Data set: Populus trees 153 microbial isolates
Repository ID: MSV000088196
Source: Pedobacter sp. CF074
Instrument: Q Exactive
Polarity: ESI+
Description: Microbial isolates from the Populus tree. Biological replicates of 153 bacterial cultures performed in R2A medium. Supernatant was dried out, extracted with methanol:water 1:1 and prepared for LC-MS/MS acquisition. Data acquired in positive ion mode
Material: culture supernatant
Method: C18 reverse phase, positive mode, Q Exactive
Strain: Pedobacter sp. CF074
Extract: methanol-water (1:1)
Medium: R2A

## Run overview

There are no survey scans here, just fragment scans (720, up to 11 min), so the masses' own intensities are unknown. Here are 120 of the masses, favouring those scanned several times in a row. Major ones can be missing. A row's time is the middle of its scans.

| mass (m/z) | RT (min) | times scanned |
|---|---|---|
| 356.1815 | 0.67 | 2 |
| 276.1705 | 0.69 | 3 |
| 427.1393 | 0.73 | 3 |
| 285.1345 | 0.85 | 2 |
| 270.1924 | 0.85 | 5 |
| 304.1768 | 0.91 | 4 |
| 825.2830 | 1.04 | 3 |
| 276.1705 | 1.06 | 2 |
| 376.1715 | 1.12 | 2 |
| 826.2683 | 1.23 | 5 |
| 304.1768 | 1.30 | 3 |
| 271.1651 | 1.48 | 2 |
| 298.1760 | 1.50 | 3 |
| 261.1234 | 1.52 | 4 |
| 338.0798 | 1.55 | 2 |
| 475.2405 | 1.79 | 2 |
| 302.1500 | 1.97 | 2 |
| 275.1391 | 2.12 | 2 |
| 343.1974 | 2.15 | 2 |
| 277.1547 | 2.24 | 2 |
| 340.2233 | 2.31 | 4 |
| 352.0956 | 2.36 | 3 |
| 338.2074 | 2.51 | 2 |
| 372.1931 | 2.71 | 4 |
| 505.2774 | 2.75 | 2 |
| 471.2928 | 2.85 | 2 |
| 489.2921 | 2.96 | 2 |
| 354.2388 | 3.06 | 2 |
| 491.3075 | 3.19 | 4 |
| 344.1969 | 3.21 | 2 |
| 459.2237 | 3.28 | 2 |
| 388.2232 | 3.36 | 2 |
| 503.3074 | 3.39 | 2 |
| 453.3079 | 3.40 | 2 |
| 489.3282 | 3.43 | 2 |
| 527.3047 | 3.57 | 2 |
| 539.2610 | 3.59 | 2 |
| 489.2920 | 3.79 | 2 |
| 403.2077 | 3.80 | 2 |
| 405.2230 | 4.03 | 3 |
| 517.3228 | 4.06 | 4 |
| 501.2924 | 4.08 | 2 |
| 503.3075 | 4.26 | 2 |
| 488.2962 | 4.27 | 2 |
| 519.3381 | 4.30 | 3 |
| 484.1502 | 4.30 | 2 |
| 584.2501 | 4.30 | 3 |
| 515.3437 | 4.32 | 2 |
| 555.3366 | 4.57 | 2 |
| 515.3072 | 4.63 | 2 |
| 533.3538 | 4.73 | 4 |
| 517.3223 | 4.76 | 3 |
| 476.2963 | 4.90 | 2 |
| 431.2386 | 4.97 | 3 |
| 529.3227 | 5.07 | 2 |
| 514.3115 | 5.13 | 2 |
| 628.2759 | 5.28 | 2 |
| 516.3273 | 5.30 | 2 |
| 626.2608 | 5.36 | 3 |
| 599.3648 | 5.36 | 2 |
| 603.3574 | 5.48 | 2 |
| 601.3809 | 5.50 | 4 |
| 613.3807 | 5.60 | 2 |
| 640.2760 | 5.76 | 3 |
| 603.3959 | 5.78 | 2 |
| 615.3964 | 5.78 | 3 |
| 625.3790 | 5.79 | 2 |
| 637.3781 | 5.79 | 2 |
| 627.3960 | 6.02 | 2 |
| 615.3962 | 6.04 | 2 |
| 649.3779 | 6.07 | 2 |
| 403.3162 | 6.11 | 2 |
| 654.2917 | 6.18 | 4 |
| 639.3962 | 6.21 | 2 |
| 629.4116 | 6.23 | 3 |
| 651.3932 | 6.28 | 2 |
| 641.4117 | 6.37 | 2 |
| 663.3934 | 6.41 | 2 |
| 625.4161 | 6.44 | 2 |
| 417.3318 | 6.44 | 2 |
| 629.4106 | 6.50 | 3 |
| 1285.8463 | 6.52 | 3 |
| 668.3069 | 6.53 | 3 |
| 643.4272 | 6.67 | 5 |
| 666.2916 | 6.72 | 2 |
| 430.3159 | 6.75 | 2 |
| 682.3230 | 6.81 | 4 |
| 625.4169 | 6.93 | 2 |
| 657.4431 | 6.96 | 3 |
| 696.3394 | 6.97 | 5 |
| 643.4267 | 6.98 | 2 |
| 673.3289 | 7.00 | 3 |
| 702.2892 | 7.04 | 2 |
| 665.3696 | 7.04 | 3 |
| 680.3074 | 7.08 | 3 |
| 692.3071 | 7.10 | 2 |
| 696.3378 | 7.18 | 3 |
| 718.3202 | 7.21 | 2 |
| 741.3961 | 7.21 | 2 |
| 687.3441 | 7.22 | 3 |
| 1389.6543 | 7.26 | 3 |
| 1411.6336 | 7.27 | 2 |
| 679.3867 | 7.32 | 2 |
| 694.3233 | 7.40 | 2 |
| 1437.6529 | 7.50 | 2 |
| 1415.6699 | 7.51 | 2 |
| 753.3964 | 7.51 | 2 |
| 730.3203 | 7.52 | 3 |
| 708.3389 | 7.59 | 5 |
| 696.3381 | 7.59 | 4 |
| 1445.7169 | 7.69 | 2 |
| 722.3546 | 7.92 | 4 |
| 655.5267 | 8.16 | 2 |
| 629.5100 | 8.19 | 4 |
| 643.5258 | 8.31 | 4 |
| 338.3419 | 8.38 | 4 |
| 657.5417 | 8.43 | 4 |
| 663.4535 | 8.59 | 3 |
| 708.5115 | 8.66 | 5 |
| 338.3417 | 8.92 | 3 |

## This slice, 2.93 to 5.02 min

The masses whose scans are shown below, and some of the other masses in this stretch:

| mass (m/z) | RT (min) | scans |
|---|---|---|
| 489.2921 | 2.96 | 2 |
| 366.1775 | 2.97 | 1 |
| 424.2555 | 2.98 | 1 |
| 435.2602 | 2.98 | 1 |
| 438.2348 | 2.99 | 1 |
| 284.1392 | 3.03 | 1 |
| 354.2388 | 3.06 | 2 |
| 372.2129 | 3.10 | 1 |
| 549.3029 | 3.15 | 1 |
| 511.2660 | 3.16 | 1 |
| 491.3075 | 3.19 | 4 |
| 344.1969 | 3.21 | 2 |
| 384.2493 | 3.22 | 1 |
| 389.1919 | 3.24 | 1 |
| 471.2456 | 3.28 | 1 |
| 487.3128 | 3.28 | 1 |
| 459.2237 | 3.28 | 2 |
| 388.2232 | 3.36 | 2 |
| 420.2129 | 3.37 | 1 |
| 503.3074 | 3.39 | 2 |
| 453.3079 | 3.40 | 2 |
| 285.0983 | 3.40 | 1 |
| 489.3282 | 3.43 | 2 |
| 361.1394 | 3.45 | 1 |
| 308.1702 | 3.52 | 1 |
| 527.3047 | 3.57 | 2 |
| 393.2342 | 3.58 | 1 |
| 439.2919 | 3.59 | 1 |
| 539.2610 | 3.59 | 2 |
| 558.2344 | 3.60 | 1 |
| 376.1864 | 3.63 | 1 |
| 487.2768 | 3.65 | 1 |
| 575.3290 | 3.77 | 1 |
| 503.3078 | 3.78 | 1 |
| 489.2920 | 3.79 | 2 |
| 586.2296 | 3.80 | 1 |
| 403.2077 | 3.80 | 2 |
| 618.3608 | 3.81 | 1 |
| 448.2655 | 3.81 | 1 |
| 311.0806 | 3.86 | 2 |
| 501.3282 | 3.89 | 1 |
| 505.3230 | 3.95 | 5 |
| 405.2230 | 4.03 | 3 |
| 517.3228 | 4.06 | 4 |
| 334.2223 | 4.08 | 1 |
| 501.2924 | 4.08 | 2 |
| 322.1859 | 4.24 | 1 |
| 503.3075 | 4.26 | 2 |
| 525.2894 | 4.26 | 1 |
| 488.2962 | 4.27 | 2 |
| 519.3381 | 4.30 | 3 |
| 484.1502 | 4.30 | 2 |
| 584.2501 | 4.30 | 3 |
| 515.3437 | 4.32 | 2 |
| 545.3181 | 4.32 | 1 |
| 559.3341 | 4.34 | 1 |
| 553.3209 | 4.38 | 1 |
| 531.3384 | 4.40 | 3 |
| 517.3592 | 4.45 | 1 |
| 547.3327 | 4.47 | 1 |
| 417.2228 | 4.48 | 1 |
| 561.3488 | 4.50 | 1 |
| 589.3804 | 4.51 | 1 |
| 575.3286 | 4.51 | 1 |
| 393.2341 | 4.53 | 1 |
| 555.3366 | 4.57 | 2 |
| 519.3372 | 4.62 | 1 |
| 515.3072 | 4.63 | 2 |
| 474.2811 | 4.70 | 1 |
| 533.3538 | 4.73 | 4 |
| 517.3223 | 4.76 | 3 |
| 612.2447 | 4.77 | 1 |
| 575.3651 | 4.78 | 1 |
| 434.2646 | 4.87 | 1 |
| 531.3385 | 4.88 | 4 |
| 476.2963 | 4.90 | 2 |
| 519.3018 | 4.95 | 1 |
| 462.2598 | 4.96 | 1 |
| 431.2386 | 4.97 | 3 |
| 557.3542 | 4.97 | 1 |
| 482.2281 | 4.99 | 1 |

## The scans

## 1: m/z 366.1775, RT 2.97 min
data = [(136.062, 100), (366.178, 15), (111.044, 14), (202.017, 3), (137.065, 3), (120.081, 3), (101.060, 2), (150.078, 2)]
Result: C16H24N5O5+; most likely C16H23N5O5 as [M+H]+. No structure assigned.
Peak assignments: m/z 111.044 C6H7O2+ | m/z 136.062 C5H6N5+ | m/z 366.178 C16H24N5O5+ precursor

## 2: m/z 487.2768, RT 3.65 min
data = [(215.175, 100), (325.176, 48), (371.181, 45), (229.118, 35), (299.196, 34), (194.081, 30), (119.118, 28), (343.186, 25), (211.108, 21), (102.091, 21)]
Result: By mass alone: 119.118 C5H15N2O+, 102.091 C5H12NO+. Candidate ion formulas, none certain: C22H39N4O8+, score 0.35. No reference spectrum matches.

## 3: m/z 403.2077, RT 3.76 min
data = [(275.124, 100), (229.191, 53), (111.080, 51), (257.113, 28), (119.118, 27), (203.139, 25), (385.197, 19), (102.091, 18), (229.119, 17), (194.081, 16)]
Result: C18H31N2O8+; most likely C18H30N2O8 as [M+H]+. No structure assigned.
Peak assignments: m/z 102.091 C5H12NO+ | m/z 111.080 C7H11O+ | m/z 119.118 C5H15N2O+ | m/z 194.081 C10H12NO3+ | m/z 203.139 C9H19N2O3+ | m/z 229.119 C10H17N2O4+ (C8H14O4 lost) | m/z 229.191 C12H25N2O2+ (C6H6O6 lost) | m/z 257.113 C11H17N2O5+ (C7H14O3 lost) | m/z 275.124 C11H19N2O6+ (C7H12O2 lost) | m/z 385.197 C18H29N2O7+ (H2O lost)

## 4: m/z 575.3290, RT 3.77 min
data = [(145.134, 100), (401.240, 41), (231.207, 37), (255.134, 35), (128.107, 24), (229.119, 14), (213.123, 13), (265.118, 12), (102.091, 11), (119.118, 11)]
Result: By mass alone: 145.134 C7H17N2O+, 128.107 C7H14NO+, 119.118 C5H15N2O+, 102.091 C5H12NO+. Candidate ion formulas, none certain: C26H47N4O10+, score 0.17. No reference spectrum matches.

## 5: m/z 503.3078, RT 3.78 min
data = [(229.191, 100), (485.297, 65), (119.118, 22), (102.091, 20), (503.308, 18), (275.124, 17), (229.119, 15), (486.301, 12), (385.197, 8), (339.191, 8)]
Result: C23H43N4O8+; most likely C23H42N4O8 as [M+H]+. No structure assigned. Likely class: Fatty Acyls.
Peak assignments: m/z 102.091 C5H12NO+ | m/z 119.118 C5H15N2O+ | m/z 229.119 C10H17N2O4+ | m/z 229.191 C12H25N2O2+ | m/z 275.124 C11H19N2O6+ | m/z 339.191 C17H27N2O5+ (C6H16N2O3 lost) | m/z 385.197 C18H29N2O7+ (C5H14N2O lost) | m/z 485.297 C23H41N4O7+ (H2O lost) | m/z 503.308 C23H43N4O8+ precursor

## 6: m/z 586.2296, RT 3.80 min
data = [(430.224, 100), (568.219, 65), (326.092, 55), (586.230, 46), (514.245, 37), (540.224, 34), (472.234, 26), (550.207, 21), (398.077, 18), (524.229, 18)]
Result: Neutral losses: H2O to 568.219, 2 H2O to 550.207, CH2O2 to 540.224. Formula: undetermined. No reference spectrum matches.

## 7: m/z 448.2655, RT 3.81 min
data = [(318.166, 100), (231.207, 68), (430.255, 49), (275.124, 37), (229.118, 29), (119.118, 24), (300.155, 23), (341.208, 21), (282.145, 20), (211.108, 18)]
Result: C20H38N3O8+; most likely C20H37N3O8 as [M+H]+. No structure assigned.
Peak assignments: m/z 119.118 C5H15N2O+ | m/z 211.108 C10H15N2O3+ | m/z 229.118 C10H17N2O4+ | m/z 231.207 C12H27N2O2+ | m/z 275.124 C11H19N2O6+ (C9H19NO2 lost) | m/z 300.155 C13H22N3O5+ (C7H16O3 lost) | m/z 318.166 C13H24N3O6+ (C7H14O2 lost) | m/z 341.208 C17H29N2O5+ (C3H9NO3 lost) | m/z 430.255 C20H36N3O7+ (H2O lost)

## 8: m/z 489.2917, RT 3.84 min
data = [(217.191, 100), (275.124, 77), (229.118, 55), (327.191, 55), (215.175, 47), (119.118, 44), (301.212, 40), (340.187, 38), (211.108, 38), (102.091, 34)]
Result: C22H41N4O8+; most likely C22H40N4O8 as [M+H]+. No structure assigned. Likely class: Fatty Acyls.
Peak assignments: m/z 102.091 C5H12NO+ | m/z 119.118 C5H15N2O+ | m/z 211.108 C10H15N2O3+ | m/z 215.175 C11H23N2O2+ | m/z 217.191 C11H25N2O2+ | m/z 229.118 C10H17N2O4+ | m/z 275.124 C11H19N2O6+ | m/z 301.212 C15H29N2O4+ (C7H12N2O4 lost) | m/z 327.191 C16H27N2O5+ (C6H14N2O3 lost) | m/z 340.187 C16H26N3O5+ (C6H15NO3 lost)

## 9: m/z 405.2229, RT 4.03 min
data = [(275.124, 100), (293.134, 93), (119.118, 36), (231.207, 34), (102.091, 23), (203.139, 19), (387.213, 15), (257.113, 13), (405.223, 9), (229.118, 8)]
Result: C18H33N2O8+; most likely C18H32N2O8 as [M+H]+. No structure assigned. Likely class: Fatty Acyls.
Peak assignments: m/z 102.091 C5H12NO+ | m/z 119.118 C5H15N2O+ | m/z 203.139 C9H19N2O3+ | m/z 229.118 C10H17N2O4+ (C8H16O4 lost) | m/z 231.207 C12H27N2O2+ (C6H6O6 lost) | m/z 257.113 C11H17N2O5+ (C7H16O3 lost) | m/z 275.124 C11H19N2O6+ (C7H14O2 lost) | m/z 293.134 C11H21N2O7+ (C7H12O lost) | m/z 387.213 C18H31N2O7+ (H2O lost) | m/z 405.223 C18H33N2O8+ precursor

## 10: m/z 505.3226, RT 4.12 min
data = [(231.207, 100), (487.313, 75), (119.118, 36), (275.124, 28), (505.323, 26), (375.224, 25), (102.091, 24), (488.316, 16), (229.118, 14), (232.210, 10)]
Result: C23H45N4O8+; most likely C23H44N4O8 as [M+H]+. No structure assigned.
Peak assignments: m/z 102.091 C5H12NO+ | m/z 119.118 C5H15N2O+ | m/z 229.118 C10H17N2O4+ | m/z 231.207 C12H27N2O2+ | m/z 275.124 C11H19N2O6+ | m/z 375.224 C16H31N4O6+ (C7H14O2 lost) | m/z 487.313 C23H43N4O7+ (H2O lost) | m/z 505.323 C23H45N4O8+ precursor

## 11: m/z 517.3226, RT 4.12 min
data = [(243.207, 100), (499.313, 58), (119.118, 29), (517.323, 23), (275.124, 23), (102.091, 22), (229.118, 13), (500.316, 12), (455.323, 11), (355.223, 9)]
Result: C24H45N4O8+; most likely C24H44N4O8 as [M+H]+. No structure assigned. Likely class: Fatty Acyls.
Peak assignments: m/z 102.091 C5H12NO+ | m/z 119.118 C5H15N2O+ | m/z 229.118 C10H17N2O4+ | m/z 243.207 C13H27N2O2+ | m/z 275.124 C11H19N2O6+ | m/z 355.223 C18H31N2O5+ (C6H14N2O3 lost) | m/z 455.323 C23H43N4O5+ (CH2O3 lost) | m/z 499.313 C24H43N4O7+ (H2O lost) | m/z 517.323 C24H45N4O8+ precursor

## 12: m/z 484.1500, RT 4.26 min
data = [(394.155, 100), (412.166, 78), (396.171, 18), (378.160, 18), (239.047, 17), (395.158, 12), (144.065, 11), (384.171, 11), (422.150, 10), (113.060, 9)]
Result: By mass alone: 144.065 C6H10NO3+, 113.060 C6H9O2+. Formula: undetermined. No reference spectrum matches.

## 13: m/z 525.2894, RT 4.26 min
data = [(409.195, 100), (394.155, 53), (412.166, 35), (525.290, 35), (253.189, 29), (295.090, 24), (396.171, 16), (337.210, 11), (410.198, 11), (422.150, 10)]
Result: C23H42N4NaO8+; most likely C23H42N4O8 as [M+Na]+. No structure assigned. Likely class: Fatty Acyls. Another ion of the same compound would help confirm this.
Peak assignments: m/z 253.189 C12H26N2NaO2+ | m/z 295.090 C11H16N2NaO6+ | m/z 337.210 C16H30N2NaO4+ (C7H12N2O4 lost) | m/z 409.195 C18H30N2NaO7+ (C5H12N2O lost) | m/z 525.290 C23H42N4NaO8+ precursor

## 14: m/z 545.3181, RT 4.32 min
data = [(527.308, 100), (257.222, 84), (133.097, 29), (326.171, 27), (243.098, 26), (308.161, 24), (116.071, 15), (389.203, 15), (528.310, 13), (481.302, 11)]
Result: C25H45N4O9+; most likely C25H44N4O9 as [M+H]+. No structure assigned.
Peak assignments: m/z 116.071 C5H10NO2+ | m/z 133.097 C5H13N2O2+ | m/z 243.098 C10H15N2O5+ | m/z 257.222 C14H29N2O2+ | m/z 308.161 C15H22N3O4+ | m/z 326.171 C15H24N3O5+ | m/z 389.203 C16H29N4O7+ (C9H16O2 lost) | m/z 481.302 C24H41N4O6+ (CH2O2 + H2O lost) | m/z 527.308 C25H43N4O8+ (H2O lost)

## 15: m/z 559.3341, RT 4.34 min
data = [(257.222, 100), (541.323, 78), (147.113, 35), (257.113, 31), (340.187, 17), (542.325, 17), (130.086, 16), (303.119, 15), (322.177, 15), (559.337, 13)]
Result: C26H47N4O9+; most likely C26H46N4O9 as [M+H]+. No structure assigned.
Peak assignments: m/z 130.086 C6H12NO2+ | m/z 147.113 C6H15N2O2+ | m/z 257.113 C11H17N2O5+ | m/z 257.222 C14H29N2O2+ | m/z 303.119 C12H19N2O7+ | m/z 322.177 C16H24N3O4+ | m/z 340.187 C16H26N3O5+ | m/z 541.323 C26H45N4O8+ (H2O lost) | m/z 559.337 C26H47N4O9+ precursor

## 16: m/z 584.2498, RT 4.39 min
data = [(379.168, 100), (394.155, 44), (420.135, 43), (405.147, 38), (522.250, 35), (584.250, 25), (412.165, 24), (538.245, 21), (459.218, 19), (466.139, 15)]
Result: Neutral losses: CH2O2 to 538.245. Formula: undetermined. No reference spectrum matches.

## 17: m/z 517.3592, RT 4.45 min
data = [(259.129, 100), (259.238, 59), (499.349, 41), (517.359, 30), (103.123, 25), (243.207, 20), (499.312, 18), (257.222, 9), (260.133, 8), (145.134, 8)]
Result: Ion formula probably C25H49N4O7+.
Peak assignments: m/z 103.123 C5H15N2+ | m/z 145.134 C7H17N2O+ | m/z 243.207 C13H27N2O2+ | m/z 257.222 C14H29N2O2+ | m/z 259.129 C11H19N2O5+ | m/z 259.238 C14H31N2O2+ | m/z 499.349 C25H47N4O6+ (H2O lost) | m/z 517.359 C25H49N4O7+ precursor

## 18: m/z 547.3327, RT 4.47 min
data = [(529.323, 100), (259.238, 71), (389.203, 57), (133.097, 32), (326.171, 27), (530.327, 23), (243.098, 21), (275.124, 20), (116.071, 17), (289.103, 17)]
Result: Neutral losses: H2O to 529.323. By mass alone: 133.097 C5H13N2O2+, 116.071 C5H10NO2+. Candidate ion formulas, none certain: C25H47N4O9+, score 0.14. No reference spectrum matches.

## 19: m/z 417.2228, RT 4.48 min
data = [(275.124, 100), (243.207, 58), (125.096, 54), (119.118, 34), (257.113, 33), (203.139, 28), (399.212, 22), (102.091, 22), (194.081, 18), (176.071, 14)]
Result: C19H33N2O8+; most likely C19H32N2O8 as [M+H]+. No structure assigned. Likely class: Fatty Acyls.
Structure candidates for C19H32N2O8 [M+H]+, most likely first: CCCCCC=CC(=O)N(O)CCCCCNC(=O)CC(O)(CC(=O)O)C(=O)O (in silico), p=10% | other, p=90%
Peak assignments: m/z 102.091 C5H12NO+ | m/z 119.118 C5H15N2O+ | m/z 125.096 C8H13O+ | m/z 176.071 C10H10NO2+ | m/z 194.081 C10H12NO3+ | m/z 203.139 C9H19N2O3+ | m/z 243.207 C13H27N2O2+ (C6H6O6 lost) | m/z 257.113 C11H17N2O5+ (C8H16O3 lost) | m/z 275.124 C11H19N2O6+ (C8H14O2 lost) | m/z 399.212 C19H31N2O7+ (H2O lost)

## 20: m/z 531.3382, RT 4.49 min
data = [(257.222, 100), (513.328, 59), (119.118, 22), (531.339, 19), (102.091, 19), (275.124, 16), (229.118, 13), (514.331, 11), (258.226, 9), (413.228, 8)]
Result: C25H47N4O8+; most likely C25H46N4O8 as [M+H]+. No structure assigned. Likely class: Fatty Acyls.
Peak assignments: m/z 102.091 C5H12NO+ | m/z 119.118 C5H15N2O+ | m/z 229.118 C10H17N2O4+ | m/z 257.222 C14H29N2O2+ | m/z 275.124 C11H19N2O6+ | m/z 413.228 C20H33N2O7+ (C5H14N2O lost) | m/z 513.328 C25H45N4O7+ (H2O lost) | m/z 531.339 C25H47N4O8+ precursor

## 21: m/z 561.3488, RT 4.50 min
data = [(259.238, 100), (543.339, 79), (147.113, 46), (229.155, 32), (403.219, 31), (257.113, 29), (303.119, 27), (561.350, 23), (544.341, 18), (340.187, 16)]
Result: Neutral losses: H2O to 543.339. Candidate ion formulas, none certain: C26H49N4O9+, score 0.56. The first would be C26H48N4O9 as [M+H]+. Under C26H49N4O9+: assigned ions: 543.339 C26H47N4O8+, 403.219 C17H31N4O7+, 340.187 C16H26N3O5+, 303.119 C12H19N2O7+, 259.238 C14H31N2O2+, 257.113 C11H17N2O5+, 229.155 C11H21N2O3+, 147.113 C6H15N2O2+. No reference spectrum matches.

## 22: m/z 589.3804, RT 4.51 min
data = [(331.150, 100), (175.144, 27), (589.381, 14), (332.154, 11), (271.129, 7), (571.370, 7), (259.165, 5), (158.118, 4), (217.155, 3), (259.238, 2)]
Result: Candidate ion formulas, none certain: C28H53N4O9+, score 0.48. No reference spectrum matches.

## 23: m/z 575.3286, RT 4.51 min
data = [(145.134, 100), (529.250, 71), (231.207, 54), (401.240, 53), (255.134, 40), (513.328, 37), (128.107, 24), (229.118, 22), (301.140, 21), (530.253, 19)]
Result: By mass alone: 145.134 C7H17N2O+, 128.107 C7H14NO+. Formula: undetermined. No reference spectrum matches.

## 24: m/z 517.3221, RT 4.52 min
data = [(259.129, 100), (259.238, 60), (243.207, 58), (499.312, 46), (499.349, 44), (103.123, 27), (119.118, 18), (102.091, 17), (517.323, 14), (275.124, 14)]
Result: Ion formula probably C24H45N4O8+. This scan alone may not settle the call.
Peak assignments: m/z 102.091 C5H12NO+ | m/z 103.123 C5H15N2+ | m/z 119.118 C5H15N2O+ | m/z 243.207 C13H27N2O2+ | m/z 259.129 C11H19N2O5+ | m/z 259.238 C14H31N2O2+ | m/z 275.124 C11H19N2O6+ | m/z 499.312 C24H43N4O7+ (H2O lost) | m/z 517.323 C24H45N4O8+ precursor

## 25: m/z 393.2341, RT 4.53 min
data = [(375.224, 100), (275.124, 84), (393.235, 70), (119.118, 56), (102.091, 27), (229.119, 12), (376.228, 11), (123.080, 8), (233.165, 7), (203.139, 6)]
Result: Ion C16H33N4O7+; neutral C16H32N4O7, RDBE 3; structure open.
Peak assignments: m/z 102.091 C5H12NO+ | m/z 119.118 C5H15N2O+ | m/z 123.080 C8H11O+ | m/z 203.139 C9H19N2O3+ (C7H14N2O4 lost) | m/z 229.119 C10H17N2O4+ (C6H16N2O3 lost) | m/z 233.165 C14H21N2O+ | m/z 275.124 C11H19N2O6+ (C5H14N2O lost) | m/z 375.224 C16H31N4O6+ (H2O lost) | m/z 393.235 C16H33N4O7+ precursor

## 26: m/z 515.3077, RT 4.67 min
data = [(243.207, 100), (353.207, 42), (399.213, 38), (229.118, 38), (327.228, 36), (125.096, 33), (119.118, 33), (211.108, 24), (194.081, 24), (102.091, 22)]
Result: C24H43N4O8+; most likely C24H42N4O8 as [M+H]+. No structure assigned.
Peak assignments: m/z 102.091 C5H12NO+ | m/z 119.118 C5H15N2O+ | m/z 125.096 C8H13O+ | m/z 194.081 C10H12NO3+ | m/z 211.108 C10H15N2O3+ | m/z 229.118 C10H17N2O4+ | m/z 243.207 C13H27N2O2+ | m/z 327.228 C17H31N2O4+ (C7H12N2O4 lost) | m/z 353.207 C18H29N2O5+ (C6H14N2O3 lost) | m/z 399.213 C19H31N2O7+ (C5H12N2O lost)

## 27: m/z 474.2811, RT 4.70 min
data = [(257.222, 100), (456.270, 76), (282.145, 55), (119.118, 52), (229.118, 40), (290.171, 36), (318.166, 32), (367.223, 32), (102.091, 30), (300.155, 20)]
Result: C22H40N3O8+; most likely C22H39N3O8 as [M+H]+. No structure assigned.
Peak assignments: m/z 102.091 C5H12NO+ | m/z 119.118 C5H15N2O+ | m/z 229.118 C10H17N2O4+ | m/z 257.222 C14H29N2O2+ | m/z 282.145 C13H20N3O4+ (C9H20O4 lost) | m/z 290.171 C12H24N3O5+ (C10H16O3 lost) | m/z 300.155 C13H22N3O5+ (C9H18O3 lost) | m/z 318.166 C13H24N3O6+ (C9H16O2 lost) | m/z 367.223 C19H31N2O5+ (C3H9NO3 lost) | m/z 456.270 C22H38N3O7+ (H2O lost)

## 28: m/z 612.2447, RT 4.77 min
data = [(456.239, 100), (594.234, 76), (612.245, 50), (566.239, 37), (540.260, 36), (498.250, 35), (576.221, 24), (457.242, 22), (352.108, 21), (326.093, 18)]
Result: Neutral losses: H2O to 594.234, CH2O2 to 566.239. Formula: undetermined. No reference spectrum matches.

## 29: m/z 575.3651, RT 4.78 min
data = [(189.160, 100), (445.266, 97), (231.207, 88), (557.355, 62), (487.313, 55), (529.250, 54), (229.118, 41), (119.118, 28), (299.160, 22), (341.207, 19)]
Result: Ion formula probably C27H51N4O9+.
Peak assignments: m/z 119.118 C5H15N2O+ | m/z 189.160 C9H21N2O2+ | m/z 229.118 C10H17N2O4+ | m/z 231.207 C12H27N2O2+ | m/z 299.160 C14H23N2O5+ | m/z 341.207 C17H29N2O5+ | m/z 445.266 C20H37N4O7+ (C7H14O2 lost) | m/z 487.313 C23H43N4O7+ (C4H8O2 lost) | m/z 557.355 C27H49N4O8+ (H2O lost)

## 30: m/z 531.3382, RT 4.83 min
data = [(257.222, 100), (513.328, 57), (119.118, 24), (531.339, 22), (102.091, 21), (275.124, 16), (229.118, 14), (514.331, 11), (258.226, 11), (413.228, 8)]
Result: C25H47N4O8+; most likely C25H46N4O8 as [M+H]+. No structure assigned. Likely class: Fatty Acyls.
Peak assignments: m/z 102.091 C5H12NO+ | m/z 119.118 C5H15N2O+ | m/z 229.118 C10H17N2O4+ | m/z 257.222 C14H29N2O2+ | m/z 275.124 C11H19N2O6+ | m/z 413.228 C20H33N2O7+ (C5H14N2O lost) | m/z 513.328 C25H45N4O7+ (H2O lost) | m/z 531.339 C25H47N4O8+ precursor

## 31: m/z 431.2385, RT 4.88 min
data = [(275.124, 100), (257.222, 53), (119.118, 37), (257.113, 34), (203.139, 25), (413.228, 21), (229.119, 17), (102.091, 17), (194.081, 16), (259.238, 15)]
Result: C20H35N2O8+; most likely C20H34N2O8 as [M+H]+. No structure assigned.
Peak assignments: m/z 102.091 C5H12NO+ | m/z 119.118 C5H15N2O+ | m/z 194.081 C10H12NO3+ | m/z 203.139 C9H19N2O3+ | m/z 229.119 C10H17N2O4+ | m/z 257.113 C11H17N2O5+ (C9H18O3 lost) | m/z 257.222 C14H29N2O2+ (C6H6O6 lost) | m/z 259.238 C14H31N2O2+ (C6H4O6 lost) | m/z 275.124 C11H19N2O6+ (C9H16O2 lost) | m/z 413.228 C20H33N2O7+ (H2O lost)

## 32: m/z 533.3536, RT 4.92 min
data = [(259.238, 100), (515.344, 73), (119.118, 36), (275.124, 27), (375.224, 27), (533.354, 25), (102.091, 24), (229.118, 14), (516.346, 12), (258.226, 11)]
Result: C25H49N4O8+; most likely C25H48N4O8 as [M+H]+. No structure assigned. Likely class: Fatty Acyls.
Peak assignments: m/z 102.091 C5H12NO+ | m/z 119.118 C5H15N2O+ | m/z 229.118 C10H17N2O4+ | m/z 259.238 C14H31N2O2+ | m/z 275.124 C11H19N2O6+ | m/z 375.224 C16H31N4O6+ (C9H18O2 lost) | m/z 515.344 C25H47N4O7+ (H2O lost) | m/z 533.354 C25H49N4O8+ precursor

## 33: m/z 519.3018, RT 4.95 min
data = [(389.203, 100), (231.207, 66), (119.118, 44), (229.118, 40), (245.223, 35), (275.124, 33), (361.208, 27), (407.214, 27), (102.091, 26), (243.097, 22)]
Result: C23H43N4O9+; most likely C23H42N4O9 as [M+H]+. No structure assigned.
Peak assignments: m/z 102.091 C5H12NO+ | m/z 119.118 C5H15N2O+ | m/z 229.118 C10H17N2O4+ | m/z 231.207 C12H27N2O2+ | m/z 243.097 C10H15N2O5+ | m/z 245.223 C13H29N2O2+ | m/z 275.124 C11H19N2O6+ | m/z 361.208 C15H29N4O6+ (C8H14O3 lost) | m/z 389.203 C16H29N4O7+ (C7H14O2 lost) | m/z 407.214 C16H31N4O8+ (C7H12O lost)

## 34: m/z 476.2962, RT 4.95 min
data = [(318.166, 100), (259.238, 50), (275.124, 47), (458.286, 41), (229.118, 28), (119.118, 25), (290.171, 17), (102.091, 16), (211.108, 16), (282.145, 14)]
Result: Ion formula probably C22H42N3O8+. Another ion of the same compound would help confirm this.
Peak assignments: m/z 102.091 C5H12NO+ | m/z 119.118 C5H15N2O+ | m/z 211.108 C10H15N2O3+ | m/z 229.118 C10H17N2O4+ | m/z 259.238 C14H31N2O2+ | m/z 275.124 C11H19N2O6+ | m/z 290.171 C12H24N3O5+ (C10H18O3 lost) | m/z 318.166 C13H24N3O6+ (C9H18O2 lost) | m/z 458.286 C22H40N3O7+ (H2O lost)

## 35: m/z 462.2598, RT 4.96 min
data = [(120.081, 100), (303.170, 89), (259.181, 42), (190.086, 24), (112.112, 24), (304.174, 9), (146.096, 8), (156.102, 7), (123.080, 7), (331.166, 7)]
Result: C24H36N3O6+; most likely C24H35N3O6 as [M+H]+. No structure assigned. Likely class: Carboxylic acids and derivatives.
Peak assignments: m/z 112.112 C7H14N+ | m/z 120.081 C8H10N+ | m/z 123.080 C8H11O+ | m/z 146.096 C10H12N+ | m/z 156.102 C8H14NO2+ | m/z 190.086 C11H12NO2+ | m/z 259.181 C16H23N2O+ | m/z 303.170 C17H23N2O3+ (C7H13NO3 lost) | m/z 331.166 C18H23N2O4+ (C6H13NO2 lost)

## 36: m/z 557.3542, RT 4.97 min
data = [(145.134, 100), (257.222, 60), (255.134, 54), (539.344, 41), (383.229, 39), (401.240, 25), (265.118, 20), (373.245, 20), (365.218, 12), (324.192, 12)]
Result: C27H49N4O8+; most likely C27H48N4O8 as [M+H]+. No structure assigned. Likely class: Fatty Acyls.
Peak assignments: m/z 145.134 C7H17N2O+ | m/z 255.134 C12H19N2O4+ | m/z 257.222 C14H29N2O2+ | m/z 265.118 C13H17N2O4+ | m/z 324.192 C16H26N3O4+ | m/z 373.245 C17H33N4O5+ (C10H16O3 lost) | m/z 383.229 C18H31N4O5+ (C9H18O3 lost) | m/z 401.240 C18H33N4O6+ (C9H16O2 lost) | m/z 539.344 C27H47N4O7+ (H2O lost)

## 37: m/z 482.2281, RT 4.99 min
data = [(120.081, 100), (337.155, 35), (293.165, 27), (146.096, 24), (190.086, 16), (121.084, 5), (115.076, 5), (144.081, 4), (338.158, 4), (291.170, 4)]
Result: C26H32N3O6+; most likely C26H31N3O6 as [M+H]+. No structure assigned.
Peak assignments: m/z 115.076 C6H11O2+ | m/z 120.081 C8H10N+ | m/z 144.081 C10H10N+ | m/z 146.096 C10H12N+ | m/z 190.086 C11H12NO2+ | m/z 291.170 C16H23N2O3+ (C10H9NO3 lost) | m/z 293.165 C19H21N2O+ (C7H11NO5 lost) | m/z 337.155 C20H21N2O3+ (C6H11NO3 lost)

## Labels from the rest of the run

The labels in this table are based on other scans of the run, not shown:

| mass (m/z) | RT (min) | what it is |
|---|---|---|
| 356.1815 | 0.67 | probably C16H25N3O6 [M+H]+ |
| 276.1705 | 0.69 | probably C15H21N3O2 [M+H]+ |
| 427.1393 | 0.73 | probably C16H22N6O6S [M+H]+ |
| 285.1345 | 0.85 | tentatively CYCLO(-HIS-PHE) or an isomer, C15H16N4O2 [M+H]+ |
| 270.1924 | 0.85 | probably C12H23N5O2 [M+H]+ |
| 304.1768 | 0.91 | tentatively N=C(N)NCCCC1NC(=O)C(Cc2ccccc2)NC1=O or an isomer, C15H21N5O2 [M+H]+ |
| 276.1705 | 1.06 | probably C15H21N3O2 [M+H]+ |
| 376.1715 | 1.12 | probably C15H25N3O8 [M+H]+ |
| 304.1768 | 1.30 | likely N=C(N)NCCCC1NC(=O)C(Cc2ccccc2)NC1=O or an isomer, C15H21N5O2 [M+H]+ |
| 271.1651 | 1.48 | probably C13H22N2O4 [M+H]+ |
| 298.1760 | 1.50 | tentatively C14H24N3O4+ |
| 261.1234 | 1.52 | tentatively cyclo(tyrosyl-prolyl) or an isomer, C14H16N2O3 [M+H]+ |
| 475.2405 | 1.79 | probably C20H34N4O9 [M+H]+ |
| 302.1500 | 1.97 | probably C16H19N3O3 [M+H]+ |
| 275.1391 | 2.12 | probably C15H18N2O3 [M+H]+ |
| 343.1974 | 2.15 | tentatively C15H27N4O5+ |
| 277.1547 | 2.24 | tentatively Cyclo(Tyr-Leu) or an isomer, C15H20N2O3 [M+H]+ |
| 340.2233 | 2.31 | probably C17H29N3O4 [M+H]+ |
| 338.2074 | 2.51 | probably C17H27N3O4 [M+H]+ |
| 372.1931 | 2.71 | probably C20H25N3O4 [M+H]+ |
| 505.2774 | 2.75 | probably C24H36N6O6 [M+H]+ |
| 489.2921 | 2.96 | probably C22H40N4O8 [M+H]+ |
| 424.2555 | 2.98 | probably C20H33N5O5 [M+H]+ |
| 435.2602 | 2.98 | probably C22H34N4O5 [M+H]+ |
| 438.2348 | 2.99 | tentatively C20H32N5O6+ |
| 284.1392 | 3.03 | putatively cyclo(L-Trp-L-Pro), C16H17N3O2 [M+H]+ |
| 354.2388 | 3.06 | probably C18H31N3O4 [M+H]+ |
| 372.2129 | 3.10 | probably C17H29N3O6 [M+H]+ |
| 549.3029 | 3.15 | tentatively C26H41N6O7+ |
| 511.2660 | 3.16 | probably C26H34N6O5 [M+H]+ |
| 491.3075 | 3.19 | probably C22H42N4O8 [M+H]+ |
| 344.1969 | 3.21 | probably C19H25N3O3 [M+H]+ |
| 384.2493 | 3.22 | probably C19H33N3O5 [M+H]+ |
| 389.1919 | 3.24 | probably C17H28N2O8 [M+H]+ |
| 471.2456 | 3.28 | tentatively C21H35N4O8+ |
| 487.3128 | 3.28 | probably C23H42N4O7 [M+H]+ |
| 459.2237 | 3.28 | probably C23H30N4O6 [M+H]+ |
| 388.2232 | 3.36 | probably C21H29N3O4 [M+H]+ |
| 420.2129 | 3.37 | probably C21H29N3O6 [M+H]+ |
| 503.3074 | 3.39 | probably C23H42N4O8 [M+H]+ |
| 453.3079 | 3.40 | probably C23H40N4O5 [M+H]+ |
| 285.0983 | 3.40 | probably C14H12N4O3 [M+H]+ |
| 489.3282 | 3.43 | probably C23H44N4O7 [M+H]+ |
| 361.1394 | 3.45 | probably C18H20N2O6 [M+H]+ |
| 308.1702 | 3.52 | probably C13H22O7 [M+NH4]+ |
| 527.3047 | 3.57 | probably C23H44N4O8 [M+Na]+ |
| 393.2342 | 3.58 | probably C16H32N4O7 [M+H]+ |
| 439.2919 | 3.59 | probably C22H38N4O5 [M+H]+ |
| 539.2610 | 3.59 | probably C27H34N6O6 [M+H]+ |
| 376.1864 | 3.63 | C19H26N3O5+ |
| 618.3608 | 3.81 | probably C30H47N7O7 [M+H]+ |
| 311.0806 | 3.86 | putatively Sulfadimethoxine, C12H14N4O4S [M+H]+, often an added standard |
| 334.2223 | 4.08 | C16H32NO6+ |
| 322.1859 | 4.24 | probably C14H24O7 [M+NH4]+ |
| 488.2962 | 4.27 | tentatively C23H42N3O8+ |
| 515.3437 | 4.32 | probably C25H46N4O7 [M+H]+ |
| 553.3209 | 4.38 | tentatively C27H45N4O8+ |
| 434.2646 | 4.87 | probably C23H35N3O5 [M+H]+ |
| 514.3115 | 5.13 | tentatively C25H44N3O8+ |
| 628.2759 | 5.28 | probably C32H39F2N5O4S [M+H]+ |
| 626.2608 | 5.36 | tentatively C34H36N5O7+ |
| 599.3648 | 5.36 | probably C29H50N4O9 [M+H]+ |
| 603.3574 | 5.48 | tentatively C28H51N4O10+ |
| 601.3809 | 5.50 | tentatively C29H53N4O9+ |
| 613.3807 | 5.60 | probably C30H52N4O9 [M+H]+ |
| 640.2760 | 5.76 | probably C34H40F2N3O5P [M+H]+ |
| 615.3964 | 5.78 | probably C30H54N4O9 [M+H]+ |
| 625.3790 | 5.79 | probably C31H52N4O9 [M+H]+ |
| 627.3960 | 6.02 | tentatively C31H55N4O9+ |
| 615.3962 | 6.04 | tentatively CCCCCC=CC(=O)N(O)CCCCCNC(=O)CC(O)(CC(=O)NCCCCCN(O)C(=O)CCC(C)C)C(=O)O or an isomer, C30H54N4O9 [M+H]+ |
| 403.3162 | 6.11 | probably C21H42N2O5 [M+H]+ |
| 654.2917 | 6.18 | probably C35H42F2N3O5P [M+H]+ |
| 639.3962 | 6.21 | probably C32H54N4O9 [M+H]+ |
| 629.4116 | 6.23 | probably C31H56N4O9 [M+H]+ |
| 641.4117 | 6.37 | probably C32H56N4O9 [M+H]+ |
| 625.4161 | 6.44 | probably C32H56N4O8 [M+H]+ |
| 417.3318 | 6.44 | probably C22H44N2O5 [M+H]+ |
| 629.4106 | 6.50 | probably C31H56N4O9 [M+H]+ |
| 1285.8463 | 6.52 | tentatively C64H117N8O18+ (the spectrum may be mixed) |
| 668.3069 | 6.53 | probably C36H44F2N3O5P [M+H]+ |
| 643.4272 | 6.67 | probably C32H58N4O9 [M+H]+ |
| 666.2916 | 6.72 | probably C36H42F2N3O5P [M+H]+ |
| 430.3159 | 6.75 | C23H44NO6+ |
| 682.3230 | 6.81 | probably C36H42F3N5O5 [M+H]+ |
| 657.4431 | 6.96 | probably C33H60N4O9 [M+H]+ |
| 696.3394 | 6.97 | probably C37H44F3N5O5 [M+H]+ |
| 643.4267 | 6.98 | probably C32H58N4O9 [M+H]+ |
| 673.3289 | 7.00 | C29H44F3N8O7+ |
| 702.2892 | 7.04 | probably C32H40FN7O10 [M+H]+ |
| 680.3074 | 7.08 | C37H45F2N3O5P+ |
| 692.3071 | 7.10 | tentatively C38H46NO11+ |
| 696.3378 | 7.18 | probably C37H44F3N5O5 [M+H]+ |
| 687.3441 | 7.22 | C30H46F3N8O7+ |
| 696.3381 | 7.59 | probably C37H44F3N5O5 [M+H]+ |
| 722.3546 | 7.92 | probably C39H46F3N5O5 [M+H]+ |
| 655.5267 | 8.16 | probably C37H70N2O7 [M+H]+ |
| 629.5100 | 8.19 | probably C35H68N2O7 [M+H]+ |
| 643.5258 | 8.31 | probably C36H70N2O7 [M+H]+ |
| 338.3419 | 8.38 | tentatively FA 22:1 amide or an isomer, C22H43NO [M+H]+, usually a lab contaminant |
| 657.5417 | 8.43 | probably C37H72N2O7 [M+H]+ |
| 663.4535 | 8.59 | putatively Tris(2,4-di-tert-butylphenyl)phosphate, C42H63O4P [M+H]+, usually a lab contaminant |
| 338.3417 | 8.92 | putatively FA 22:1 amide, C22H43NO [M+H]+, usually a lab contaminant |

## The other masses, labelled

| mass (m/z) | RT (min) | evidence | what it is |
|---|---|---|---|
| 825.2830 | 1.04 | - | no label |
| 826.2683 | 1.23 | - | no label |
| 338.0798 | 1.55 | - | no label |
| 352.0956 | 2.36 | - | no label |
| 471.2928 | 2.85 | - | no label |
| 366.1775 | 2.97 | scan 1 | probably C16H23N5O5 [M+H]+ |
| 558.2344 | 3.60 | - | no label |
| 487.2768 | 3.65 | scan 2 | no label |
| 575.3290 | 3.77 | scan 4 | no label |
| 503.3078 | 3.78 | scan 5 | probably C23H42N4O8 [M+H]+ |
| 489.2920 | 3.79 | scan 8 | probably C22H40N4O8 [M+H]+ |
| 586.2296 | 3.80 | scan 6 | no label |
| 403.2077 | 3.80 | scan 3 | probably C18H30N2O8 [M+H]+ |
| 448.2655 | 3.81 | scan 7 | probably C20H37N3O8 [M+H]+ |
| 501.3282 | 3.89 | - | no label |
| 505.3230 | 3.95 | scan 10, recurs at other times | probably C23H44N4O8 [M+H]+ (perhaps background, or a peak's tail) |
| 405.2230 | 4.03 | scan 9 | probably C18H32N2O8 [M+H]+ |
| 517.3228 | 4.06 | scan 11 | probably C24H44N4O8 [M+H]+ |
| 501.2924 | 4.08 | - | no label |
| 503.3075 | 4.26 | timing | probably [M+H]+ of the molecule that gives 525.2894 (C23H42N4O8) |
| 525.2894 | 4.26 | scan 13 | probably C23H42N4O8 [M+Na]+ |
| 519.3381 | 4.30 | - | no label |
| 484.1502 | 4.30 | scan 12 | no label |
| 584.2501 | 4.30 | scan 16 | no label |
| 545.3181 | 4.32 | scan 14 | probably C25H44N4O9 [M+H]+ |
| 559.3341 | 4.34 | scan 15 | probably C26H46N4O9 [M+H]+ |
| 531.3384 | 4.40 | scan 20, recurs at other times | probably C25H46N4O8 [M+H]+ (perhaps background, or a peak's tail) |
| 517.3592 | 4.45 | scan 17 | tentatively C25H49N4O7+ |
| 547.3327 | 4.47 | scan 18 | no label |
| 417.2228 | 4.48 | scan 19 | probably C19H32N2O8 [M+H]+ |
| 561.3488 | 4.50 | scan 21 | no label |
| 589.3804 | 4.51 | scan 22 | no label |
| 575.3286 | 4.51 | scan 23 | no label |
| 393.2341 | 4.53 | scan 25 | C16H33N4O7+ |
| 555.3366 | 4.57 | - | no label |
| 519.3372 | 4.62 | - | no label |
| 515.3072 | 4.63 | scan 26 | probably C24H42N4O8 [M+H]+ |
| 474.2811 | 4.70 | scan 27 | probably C22H39N3O8 [M+H]+ |
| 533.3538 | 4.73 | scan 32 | probably C25H48N4O8 [M+H]+ |
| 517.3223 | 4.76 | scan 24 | tentatively C24H45N4O8+ |
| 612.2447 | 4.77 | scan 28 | no label |
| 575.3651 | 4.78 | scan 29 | tentatively C27H51N4O9+ |
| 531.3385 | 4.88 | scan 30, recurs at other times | probably C25H46N4O8 [M+H]+ (perhaps background, or a peak's tail) |
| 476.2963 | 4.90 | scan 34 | tentatively C22H42N3O8+ |
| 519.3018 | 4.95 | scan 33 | probably C23H42N4O9 [M+H]+ |
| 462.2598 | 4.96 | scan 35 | probably C24H35N3O6 [M+H]+ |
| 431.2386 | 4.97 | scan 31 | probably C20H34N2O8 [M+H]+ |
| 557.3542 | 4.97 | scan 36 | probably C27H48N4O8 [M+H]+ |
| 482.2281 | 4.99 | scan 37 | probably C26H31N3O6 [M+H]+ |
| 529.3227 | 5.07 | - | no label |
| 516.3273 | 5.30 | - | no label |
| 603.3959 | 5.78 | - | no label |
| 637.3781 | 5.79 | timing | probably [M+Na]+ of the molecule that gives 615.3964 (C30H54N4O9) |
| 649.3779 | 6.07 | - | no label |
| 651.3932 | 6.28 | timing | probably [M+Na]+ of the molecule that gives 629.4116 (C31H56N4O9) |
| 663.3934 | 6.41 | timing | probably [M+Na]+ of the molecule that gives 641.4117 (C32H56N4O9) |
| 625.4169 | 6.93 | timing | probably [M+H-H2O]+ of the molecule that gives 643.4267 (C32H58N4O9) |
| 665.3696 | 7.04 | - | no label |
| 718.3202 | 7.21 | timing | probably [M+Na]+ of the molecule that gives 696.3378 (C37H44F3N5O5) |
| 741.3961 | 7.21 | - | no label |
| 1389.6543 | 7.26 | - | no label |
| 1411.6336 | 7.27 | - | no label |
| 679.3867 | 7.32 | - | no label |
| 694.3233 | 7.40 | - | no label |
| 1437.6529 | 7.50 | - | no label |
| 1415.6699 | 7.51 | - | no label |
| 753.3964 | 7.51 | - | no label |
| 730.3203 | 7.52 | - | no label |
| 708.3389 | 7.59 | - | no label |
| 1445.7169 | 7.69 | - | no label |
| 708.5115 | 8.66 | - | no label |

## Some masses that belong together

- At 4.26 min, 2 masses probably come from one molecule, C23H42N4O8: 525.2894 [M+Na]+ and 503.3075 [M+H]+.
- At 5.78 min, 2 masses probably come from one molecule, C30H54N4O9: 615.3964 [M+H]+ and 637.3781 [M+Na]+.
- At 6.23 min, 2 masses probably come from one molecule, C31H56N4O9: 629.4116 [M+H]+ and 651.3932 [M+Na]+.
- At 6.37 min, 2 masses probably come from one molecule, C32H56N4O9: 641.4117 [M+H]+ and 663.3934 [M+Na]+.
- At 6.98 min, 2 masses probably come from one molecule, C32H58N4O9: 643.4267 [M+H]+ and 625.4169 [M+H-H2O]+.
- At 7.18 min, 2 masses probably come from one molecule, C37H44F3N5O5: 696.3378 [M+H]+ and 718.3202 [M+Na]+.